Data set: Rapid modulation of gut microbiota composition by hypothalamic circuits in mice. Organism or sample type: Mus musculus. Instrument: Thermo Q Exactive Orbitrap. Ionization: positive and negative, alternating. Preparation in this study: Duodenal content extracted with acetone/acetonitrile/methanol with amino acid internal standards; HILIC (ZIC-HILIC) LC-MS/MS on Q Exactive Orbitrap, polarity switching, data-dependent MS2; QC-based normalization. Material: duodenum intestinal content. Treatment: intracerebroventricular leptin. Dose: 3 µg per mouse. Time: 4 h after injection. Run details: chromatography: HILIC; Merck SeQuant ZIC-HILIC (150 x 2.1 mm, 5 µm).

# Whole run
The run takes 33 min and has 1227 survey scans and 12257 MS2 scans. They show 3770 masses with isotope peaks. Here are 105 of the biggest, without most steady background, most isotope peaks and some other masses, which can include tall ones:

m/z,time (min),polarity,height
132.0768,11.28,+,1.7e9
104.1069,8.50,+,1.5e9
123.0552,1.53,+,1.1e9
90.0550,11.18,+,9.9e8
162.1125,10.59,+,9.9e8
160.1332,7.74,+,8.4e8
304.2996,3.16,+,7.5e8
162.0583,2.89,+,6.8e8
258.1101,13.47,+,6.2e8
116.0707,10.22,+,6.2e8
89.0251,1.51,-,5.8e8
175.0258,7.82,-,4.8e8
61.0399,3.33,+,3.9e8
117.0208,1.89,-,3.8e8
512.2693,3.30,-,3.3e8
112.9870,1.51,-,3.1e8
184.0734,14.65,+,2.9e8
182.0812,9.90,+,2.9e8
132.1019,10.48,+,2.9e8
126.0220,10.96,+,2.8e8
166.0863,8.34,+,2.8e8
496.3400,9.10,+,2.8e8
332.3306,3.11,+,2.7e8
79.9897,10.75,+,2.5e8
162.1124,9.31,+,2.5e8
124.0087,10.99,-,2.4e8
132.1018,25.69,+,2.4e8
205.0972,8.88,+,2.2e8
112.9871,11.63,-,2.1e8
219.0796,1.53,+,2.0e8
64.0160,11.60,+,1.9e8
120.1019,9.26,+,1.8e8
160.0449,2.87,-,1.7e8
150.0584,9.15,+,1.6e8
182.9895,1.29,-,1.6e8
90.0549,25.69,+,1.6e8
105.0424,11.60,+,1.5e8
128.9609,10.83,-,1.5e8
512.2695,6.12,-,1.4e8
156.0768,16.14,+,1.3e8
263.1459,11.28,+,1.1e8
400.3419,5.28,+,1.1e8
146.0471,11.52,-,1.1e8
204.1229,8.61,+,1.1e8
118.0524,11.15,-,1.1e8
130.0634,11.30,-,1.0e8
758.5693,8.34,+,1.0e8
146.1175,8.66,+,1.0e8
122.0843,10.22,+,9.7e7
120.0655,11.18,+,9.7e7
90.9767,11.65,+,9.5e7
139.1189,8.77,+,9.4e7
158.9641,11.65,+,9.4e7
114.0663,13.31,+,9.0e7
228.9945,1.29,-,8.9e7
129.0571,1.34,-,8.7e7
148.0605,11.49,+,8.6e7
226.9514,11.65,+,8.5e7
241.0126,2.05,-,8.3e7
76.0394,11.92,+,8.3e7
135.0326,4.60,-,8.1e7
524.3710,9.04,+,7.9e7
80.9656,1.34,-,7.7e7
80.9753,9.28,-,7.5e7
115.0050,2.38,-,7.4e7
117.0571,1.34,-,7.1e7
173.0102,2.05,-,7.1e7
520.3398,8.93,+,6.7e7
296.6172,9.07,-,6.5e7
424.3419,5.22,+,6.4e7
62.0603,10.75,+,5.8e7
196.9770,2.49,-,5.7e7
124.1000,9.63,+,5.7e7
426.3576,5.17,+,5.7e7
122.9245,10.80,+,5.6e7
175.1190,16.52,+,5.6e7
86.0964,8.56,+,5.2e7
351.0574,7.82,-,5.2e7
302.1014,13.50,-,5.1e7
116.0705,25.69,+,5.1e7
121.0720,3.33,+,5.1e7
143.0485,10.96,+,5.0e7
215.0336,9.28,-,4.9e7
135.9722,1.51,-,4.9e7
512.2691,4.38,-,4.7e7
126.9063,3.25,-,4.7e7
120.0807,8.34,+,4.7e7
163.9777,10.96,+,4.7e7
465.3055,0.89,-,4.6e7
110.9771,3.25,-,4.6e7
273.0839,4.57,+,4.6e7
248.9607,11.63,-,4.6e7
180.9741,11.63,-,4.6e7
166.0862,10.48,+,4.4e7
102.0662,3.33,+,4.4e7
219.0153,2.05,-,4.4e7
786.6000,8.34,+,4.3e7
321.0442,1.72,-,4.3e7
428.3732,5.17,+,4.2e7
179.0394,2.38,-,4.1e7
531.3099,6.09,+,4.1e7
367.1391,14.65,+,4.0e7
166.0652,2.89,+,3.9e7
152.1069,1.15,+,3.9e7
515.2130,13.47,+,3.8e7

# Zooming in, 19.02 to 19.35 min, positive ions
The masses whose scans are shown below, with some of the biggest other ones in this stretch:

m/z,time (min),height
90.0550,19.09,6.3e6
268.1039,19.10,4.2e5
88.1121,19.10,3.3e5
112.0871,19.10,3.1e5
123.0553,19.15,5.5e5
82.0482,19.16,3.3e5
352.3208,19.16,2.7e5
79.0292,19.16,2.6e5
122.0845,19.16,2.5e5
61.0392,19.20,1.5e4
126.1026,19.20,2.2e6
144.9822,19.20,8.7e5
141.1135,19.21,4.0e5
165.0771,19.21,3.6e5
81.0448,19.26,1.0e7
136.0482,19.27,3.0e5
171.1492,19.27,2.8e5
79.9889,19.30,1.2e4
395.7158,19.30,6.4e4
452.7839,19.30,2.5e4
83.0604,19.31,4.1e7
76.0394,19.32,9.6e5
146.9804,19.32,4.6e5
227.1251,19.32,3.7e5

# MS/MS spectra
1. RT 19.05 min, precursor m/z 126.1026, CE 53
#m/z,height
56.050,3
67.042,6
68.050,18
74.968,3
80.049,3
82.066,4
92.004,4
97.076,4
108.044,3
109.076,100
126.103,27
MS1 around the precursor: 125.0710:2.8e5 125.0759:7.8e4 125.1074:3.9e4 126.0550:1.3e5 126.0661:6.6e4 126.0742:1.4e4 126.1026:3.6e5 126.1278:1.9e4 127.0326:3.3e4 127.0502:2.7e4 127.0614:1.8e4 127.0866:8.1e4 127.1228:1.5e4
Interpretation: Neutral formula C6H11N3 ([M+H]+); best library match 1-Methylhistamine, SMILES c1nc(CCN)cn1C. Compound class: Organic nitrogen compounds / Organonitrogen compounds.
Peaks:
56.050 C3H6N+ loss of C3H6N2
68.050 C4H6N+ loss of C2H6N2
82.066 C5H8N+ loss of CH4N2
97.076 C5H9N2+ loss of CH3N
109.076 C6H9N2+ loss of NH3
126.103 precursor

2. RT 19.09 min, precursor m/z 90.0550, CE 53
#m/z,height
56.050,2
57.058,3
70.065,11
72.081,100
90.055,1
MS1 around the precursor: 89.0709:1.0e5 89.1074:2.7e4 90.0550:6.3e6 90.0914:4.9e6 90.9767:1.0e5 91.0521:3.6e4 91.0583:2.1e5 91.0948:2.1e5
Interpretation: Composition C3H8NO2+; not identified further. Much of the strong signal is not assigned to this ion.

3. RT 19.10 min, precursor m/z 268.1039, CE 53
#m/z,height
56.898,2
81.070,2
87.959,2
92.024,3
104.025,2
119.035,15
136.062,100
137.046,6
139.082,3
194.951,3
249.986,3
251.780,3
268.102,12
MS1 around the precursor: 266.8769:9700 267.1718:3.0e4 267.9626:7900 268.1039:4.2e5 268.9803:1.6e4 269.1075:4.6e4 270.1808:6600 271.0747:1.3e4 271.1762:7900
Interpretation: Likely Adenosine, Nc1ncnc2c1ncn2C1OC(CO)C(O)C1O (C10H13N5O4, [M+H]+). Confidence 0.83. Likely class: Purine nucleosides.
Peaks:
119.035 C5H3N4+ loss of C5H11NO4
136.062 C5H6N5+ protonated adenine
137.046 C5H5N4O+ loss of C5H9NO3
268.102 precursor
Possible structures for C10H13N5O4 [M+H]+ (probability):
83% Adenosine, Nc1ncnc2c1ncn2C1OC(CO)C(O)C1O
17% none of these

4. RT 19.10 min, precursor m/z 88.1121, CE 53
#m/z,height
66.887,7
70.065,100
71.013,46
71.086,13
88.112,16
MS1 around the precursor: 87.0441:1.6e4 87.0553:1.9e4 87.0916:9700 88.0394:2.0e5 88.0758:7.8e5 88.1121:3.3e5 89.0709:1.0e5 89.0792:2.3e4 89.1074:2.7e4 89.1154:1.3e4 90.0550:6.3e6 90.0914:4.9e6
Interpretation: Composition C5H14N+; not identified further. The spectrum may be mixed.

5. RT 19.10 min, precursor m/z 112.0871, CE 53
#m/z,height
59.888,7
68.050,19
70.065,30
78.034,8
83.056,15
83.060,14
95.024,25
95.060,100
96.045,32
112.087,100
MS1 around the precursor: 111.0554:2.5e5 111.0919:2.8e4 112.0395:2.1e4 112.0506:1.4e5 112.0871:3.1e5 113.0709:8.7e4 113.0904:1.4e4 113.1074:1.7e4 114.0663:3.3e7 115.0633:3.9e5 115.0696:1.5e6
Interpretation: [M+H]+ of C5H9N3; probably Histamine, NCCc1c[nH]cn1 or a near isomer. Confidence 0.85. Likely class: Organonitrogen compounds.
Peaks:
68.050 C4H6N+ loss of CH4N2
70.065 C4H8N+ loss of CH2N2
83.060 C4H7N2+ loss of CH3N
95.060 C5H7N2+ loss of NH3
112.087 precursor
Possible structures for C5H9N3 [M+H]+ (probability):
44% Histamine, NCCc1c[nH]cn1
56% none of these

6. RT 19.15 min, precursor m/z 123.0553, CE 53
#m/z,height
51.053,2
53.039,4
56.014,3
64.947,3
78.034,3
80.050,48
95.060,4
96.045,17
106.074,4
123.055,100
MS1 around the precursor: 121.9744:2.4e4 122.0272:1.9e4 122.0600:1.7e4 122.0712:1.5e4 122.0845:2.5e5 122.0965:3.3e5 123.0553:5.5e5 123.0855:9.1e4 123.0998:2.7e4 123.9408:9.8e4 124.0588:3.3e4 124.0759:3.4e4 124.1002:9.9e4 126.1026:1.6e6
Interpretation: [M+H]+ of C6H6N2O; best candidate, uncertain: Nicotinamide, NC(=O)c1cccnc1. Confidence 0.63. Likely class: Pyridines and derivatives.
Peaks:
53.039 C4H5+ loss of C2H2N2O
56.014 C2H2NO+ loss of C4H5N
78.034 C5H4N+ loss of CH3NO
80.050 C5H6N+ loss of HNCO
95.060 C5H7N2+ loss of CO
96.045 C5H6NO+ loss of HCN
123.055 precursor
Possible structures for C6H6N2O [M+H]+ (probability):
63% Nicotinamide, NC(=O)c1cccnc1
37% none of these

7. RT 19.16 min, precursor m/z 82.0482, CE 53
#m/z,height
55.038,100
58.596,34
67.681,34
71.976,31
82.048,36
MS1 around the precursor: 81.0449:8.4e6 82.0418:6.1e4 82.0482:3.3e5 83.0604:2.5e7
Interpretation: Composition C4H5N2+; not identified further. The selected precursor is its M+1 isotope peak.

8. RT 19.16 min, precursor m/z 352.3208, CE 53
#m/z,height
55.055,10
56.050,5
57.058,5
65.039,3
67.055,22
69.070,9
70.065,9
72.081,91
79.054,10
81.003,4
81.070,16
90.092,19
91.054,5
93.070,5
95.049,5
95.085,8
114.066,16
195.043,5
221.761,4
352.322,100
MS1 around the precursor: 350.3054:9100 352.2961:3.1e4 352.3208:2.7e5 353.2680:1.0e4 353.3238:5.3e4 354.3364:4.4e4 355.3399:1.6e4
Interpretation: [M+H]+ of C22H41NO2; a weak lead is 2-(dimethylamino)ethyl (9Z,12Z)-octadeca-9,12-dienoate, CCCCCC=CCC=CCCCCCCCC(=O)OCCN(C)C or something close to it. Confidence 0.56. Likely class: Fatty Acyls.
Peaks:
55.055 C4H7+
56.050 C3H6N+
67.055 C5H7+
69.070 C5H9+
70.065 C4H8N+
72.081 C4H10N+
79.054 C6H7+
81.070 C6H9+
90.092 C4H12NO+
91.054 C7H7+
93.070 C7H9+
95.049 C6H7O+
95.085 C7H11+
352.322 precursor

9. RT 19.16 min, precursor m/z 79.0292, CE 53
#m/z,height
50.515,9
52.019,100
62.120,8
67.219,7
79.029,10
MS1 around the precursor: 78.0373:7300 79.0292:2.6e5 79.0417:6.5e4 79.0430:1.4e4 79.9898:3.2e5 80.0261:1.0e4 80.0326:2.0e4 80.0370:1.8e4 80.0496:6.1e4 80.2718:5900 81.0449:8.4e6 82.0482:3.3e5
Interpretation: C4H3N2+; most likely C4H2N2 as [M+H]+. No structure assigned. A better scan would help confirm this. Confidence 0.87.
Peaks:
52.019 C3H2N+ loss of HCN
79.029 precursor
Possible structures for C4H2N2 [M+H]+ (probability):
33% fumaronitrile, N#CC=CC#N
67% none of these

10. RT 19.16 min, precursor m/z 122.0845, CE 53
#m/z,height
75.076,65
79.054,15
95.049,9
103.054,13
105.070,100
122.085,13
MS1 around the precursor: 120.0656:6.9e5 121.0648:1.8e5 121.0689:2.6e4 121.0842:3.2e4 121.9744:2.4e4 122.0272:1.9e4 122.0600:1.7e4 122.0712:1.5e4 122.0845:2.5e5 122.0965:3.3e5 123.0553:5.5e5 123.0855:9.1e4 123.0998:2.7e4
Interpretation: Fragments with one fitting formula: 79.054 C6H7+. No formula scored well. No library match. The spectrum may be mixed.

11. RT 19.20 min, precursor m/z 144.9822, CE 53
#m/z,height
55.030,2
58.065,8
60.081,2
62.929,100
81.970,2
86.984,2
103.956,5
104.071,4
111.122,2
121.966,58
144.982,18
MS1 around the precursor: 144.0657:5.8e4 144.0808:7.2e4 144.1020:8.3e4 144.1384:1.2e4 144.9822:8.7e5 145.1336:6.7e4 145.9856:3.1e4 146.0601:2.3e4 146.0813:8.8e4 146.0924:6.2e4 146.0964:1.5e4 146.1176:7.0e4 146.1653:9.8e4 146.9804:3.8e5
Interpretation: Reads as inorganic or metal-containing ion. Confidence 0.80.

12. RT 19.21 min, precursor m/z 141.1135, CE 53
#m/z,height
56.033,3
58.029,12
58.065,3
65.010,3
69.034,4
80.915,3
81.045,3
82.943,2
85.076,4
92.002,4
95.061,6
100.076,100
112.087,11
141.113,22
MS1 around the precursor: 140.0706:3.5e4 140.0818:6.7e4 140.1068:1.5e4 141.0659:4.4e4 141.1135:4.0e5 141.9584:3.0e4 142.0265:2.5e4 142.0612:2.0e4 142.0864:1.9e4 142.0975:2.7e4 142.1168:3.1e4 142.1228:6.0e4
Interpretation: Composition C6H13N4+; not identified further. Much of the strong signal is not assigned to this ion.

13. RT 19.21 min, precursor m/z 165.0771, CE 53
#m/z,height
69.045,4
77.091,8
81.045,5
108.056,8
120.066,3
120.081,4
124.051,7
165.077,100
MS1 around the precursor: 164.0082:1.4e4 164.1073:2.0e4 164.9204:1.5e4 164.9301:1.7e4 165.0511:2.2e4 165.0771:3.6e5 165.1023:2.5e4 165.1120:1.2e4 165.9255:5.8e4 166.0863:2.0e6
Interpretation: Composition C7H9N4O+; not identified further. Confidence 0.97.
Peaks:
69.045 C3H5N2+ loss of C4H4N2O
81.045 C4H5N2+ loss of C3H4N2O
108.056 C5H6N3+ loss of C2H3NO
124.051 C5H6N3O+ loss of C2H3N
165.077 precursor

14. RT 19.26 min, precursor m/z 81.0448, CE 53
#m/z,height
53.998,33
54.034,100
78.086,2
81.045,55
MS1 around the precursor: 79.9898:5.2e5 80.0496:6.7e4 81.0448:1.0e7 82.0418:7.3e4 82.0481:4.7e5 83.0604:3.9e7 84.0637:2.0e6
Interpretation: Best ion formula, uncertain: C4H5N2+. May be an in-source fragment. Confidence 0.52.
Peaks:
54.034 C3H4N+ loss of HCN
81.045 precursor

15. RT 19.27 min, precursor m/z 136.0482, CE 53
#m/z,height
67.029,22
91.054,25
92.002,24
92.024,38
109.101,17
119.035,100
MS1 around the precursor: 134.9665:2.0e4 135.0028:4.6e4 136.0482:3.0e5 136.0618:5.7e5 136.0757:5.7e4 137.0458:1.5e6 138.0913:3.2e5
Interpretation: Composition C4H7N3NaO+; not identified further. This ion alone may not settle the call. The spectrum may be mixed.

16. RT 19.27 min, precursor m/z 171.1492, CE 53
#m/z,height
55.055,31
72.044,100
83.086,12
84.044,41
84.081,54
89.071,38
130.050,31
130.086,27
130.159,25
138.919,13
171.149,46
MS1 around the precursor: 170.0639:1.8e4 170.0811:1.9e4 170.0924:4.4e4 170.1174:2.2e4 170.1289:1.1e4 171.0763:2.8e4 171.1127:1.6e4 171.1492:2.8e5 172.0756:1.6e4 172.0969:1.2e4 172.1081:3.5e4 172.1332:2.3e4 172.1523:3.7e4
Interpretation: [M+H]+ of C9H18N2O; best candidate, uncertain: 3-Cyclohexyl-1,1-dimethylurea, CN(C)C(=O)NC1CCCCC1. Confidence 0.61.
Peaks:
55.055 C4H7+ loss of C5H12N2O
72.044 C3H6NO+ loss of C6H13N
83.086 C6H11+ loss of C3H8N2O
84.044 C4H6NO+ loss of C5H13N
84.081 C5H10N+ loss of C4H9NO
89.071 C3H9N2O+ loss of C6H10
171.149 precursor
Possible structures for C9H18N2O [M+H]+ (probability):
61% 3-Cyclohexyl-1,1-dimethylurea, CN(C)C(=O)NC1CCCCC1
10% N,N,4,4,6-pentamethyl-5,6-dihydro-1,3-oxazin-2-amine, CC1CC(C)(C)N=C(N(C)C)O1
29% none of these

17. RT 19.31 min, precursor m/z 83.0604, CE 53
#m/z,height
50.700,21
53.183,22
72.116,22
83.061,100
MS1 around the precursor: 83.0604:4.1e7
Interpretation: Composition C4H7N2+; not identified further. A better scan would help confirm this.

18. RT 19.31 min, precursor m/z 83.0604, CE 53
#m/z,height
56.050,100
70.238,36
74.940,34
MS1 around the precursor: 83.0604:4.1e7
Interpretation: C4H7N2+; most likely C4H6N2 as [M+H]+. No structure assigned. A better scan would help confirm this. Confidence 0.75.
Peaks:
56.050 C3H6N+ loss of HCN
Possible structures for C4H6N2 [M+H]+ (probability):
19% Fomepizole, Cc1cn[nH]c1
5% 1-Methylimidazole, Cn1ccnc1
76% none of these

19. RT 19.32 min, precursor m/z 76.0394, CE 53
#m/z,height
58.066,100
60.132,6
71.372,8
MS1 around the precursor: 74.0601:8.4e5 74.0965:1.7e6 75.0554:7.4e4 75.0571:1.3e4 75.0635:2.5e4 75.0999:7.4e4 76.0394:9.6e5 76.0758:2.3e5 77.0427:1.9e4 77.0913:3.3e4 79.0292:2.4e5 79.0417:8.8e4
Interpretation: Composition C2H6NO2+; not identified further. A better scan would help confirm this. Much of the strong signal is not assigned to this ion.

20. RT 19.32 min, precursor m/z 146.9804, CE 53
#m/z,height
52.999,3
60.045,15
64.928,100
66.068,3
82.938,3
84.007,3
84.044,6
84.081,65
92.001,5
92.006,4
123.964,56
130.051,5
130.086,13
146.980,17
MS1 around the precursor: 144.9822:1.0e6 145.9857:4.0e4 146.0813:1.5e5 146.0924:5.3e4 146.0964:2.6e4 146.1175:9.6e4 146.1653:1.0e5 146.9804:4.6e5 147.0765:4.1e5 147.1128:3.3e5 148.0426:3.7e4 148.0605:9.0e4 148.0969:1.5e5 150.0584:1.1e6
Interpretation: Reads as inorganic or metal-containing ion. Confidence 0.80. The spectrum may be mixed.

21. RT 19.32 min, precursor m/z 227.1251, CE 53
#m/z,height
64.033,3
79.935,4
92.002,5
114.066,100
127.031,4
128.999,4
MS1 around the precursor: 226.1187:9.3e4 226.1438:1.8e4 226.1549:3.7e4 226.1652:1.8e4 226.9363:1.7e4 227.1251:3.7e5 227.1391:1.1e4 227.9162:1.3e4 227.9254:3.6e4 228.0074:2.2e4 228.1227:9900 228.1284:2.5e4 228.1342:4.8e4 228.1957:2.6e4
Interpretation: Composition C8H15N6O2+; not identified further. A better scan would help confirm this. Confidence 0.97.
Peaks:
114.066 C4H8N3O+ loss of C4H7N3O

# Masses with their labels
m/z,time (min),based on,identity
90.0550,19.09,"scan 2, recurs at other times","probably C3H8NO2+ (the spectrum may be mixed) (perhaps background, or a peak's tail)"
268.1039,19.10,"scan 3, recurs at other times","likely Adenosine, C10H13N5O4 [M+H]+ (perhaps background, or a peak's tail)"
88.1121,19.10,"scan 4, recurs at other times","probably C5H14N+ (the spectrum may be mixed) (perhaps background, or a peak's tail)"
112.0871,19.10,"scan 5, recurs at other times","likely Histamine or an isomer, C5H9N3 [M+H]+ (perhaps background, or a peak's tail)"
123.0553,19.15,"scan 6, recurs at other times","tentatively Nicotinamide, C6H6N2O [M+H]+ (perhaps background, or a peak's tail)"
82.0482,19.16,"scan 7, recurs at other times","perhaps an isotope peak of C4H5N2+ (perhaps background, or a peak's tail)"
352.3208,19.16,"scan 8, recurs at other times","tentatively 2-(dimethylamino)ethyl (9Z,12Z)-octadeca-9,12-dienoate or an isomer, C22H41NO2 [M+H]+ (perhaps background, or a peak's tail)"
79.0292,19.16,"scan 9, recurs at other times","probably C4H2N2 [M+H]+ (perhaps background, or a peak's tail)"
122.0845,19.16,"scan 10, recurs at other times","no label (perhaps background, or a peak's tail)"
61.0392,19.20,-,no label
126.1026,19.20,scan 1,"putatively 1-Methylhistamine, C6H11N3 [M+H]+"
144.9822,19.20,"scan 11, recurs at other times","probably an inorganic or metal-containing ion (perhaps background, or a peak's tail)"
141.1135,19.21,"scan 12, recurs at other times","probably C6H13N4+ (the spectrum may be mixed) (perhaps background, or a peak's tail)"
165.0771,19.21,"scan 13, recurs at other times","C7H9N4O+ (perhaps background, or a peak's tail)"
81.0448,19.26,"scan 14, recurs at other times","tentatively C4H5N2+ (perhaps background, or a peak's tail)"
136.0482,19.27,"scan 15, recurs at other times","probably C4H7N3NaO+ (the spectrum may be mixed) (perhaps background, or a peak's tail)"
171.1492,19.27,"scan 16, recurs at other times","tentatively 3-Cyclohexyl-1,1-dimethylurea, C9H18N2O [M+H]+ (perhaps background, or a peak's tail)"
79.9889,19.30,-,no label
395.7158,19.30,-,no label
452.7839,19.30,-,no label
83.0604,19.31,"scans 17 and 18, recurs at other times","probably C4H6N2 [M+H]+ (perhaps background, or a peak's tail)"
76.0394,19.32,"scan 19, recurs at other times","probably C2H6NO2+ (the spectrum may be mixed) (perhaps background, or a peak's tail)"
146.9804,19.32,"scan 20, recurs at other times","probably an inorganic or metal-containing ion (perhaps background, or a peak's tail)"
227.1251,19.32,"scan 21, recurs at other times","probably C8H15N6O2+ (perhaps background, or a peak's tail)"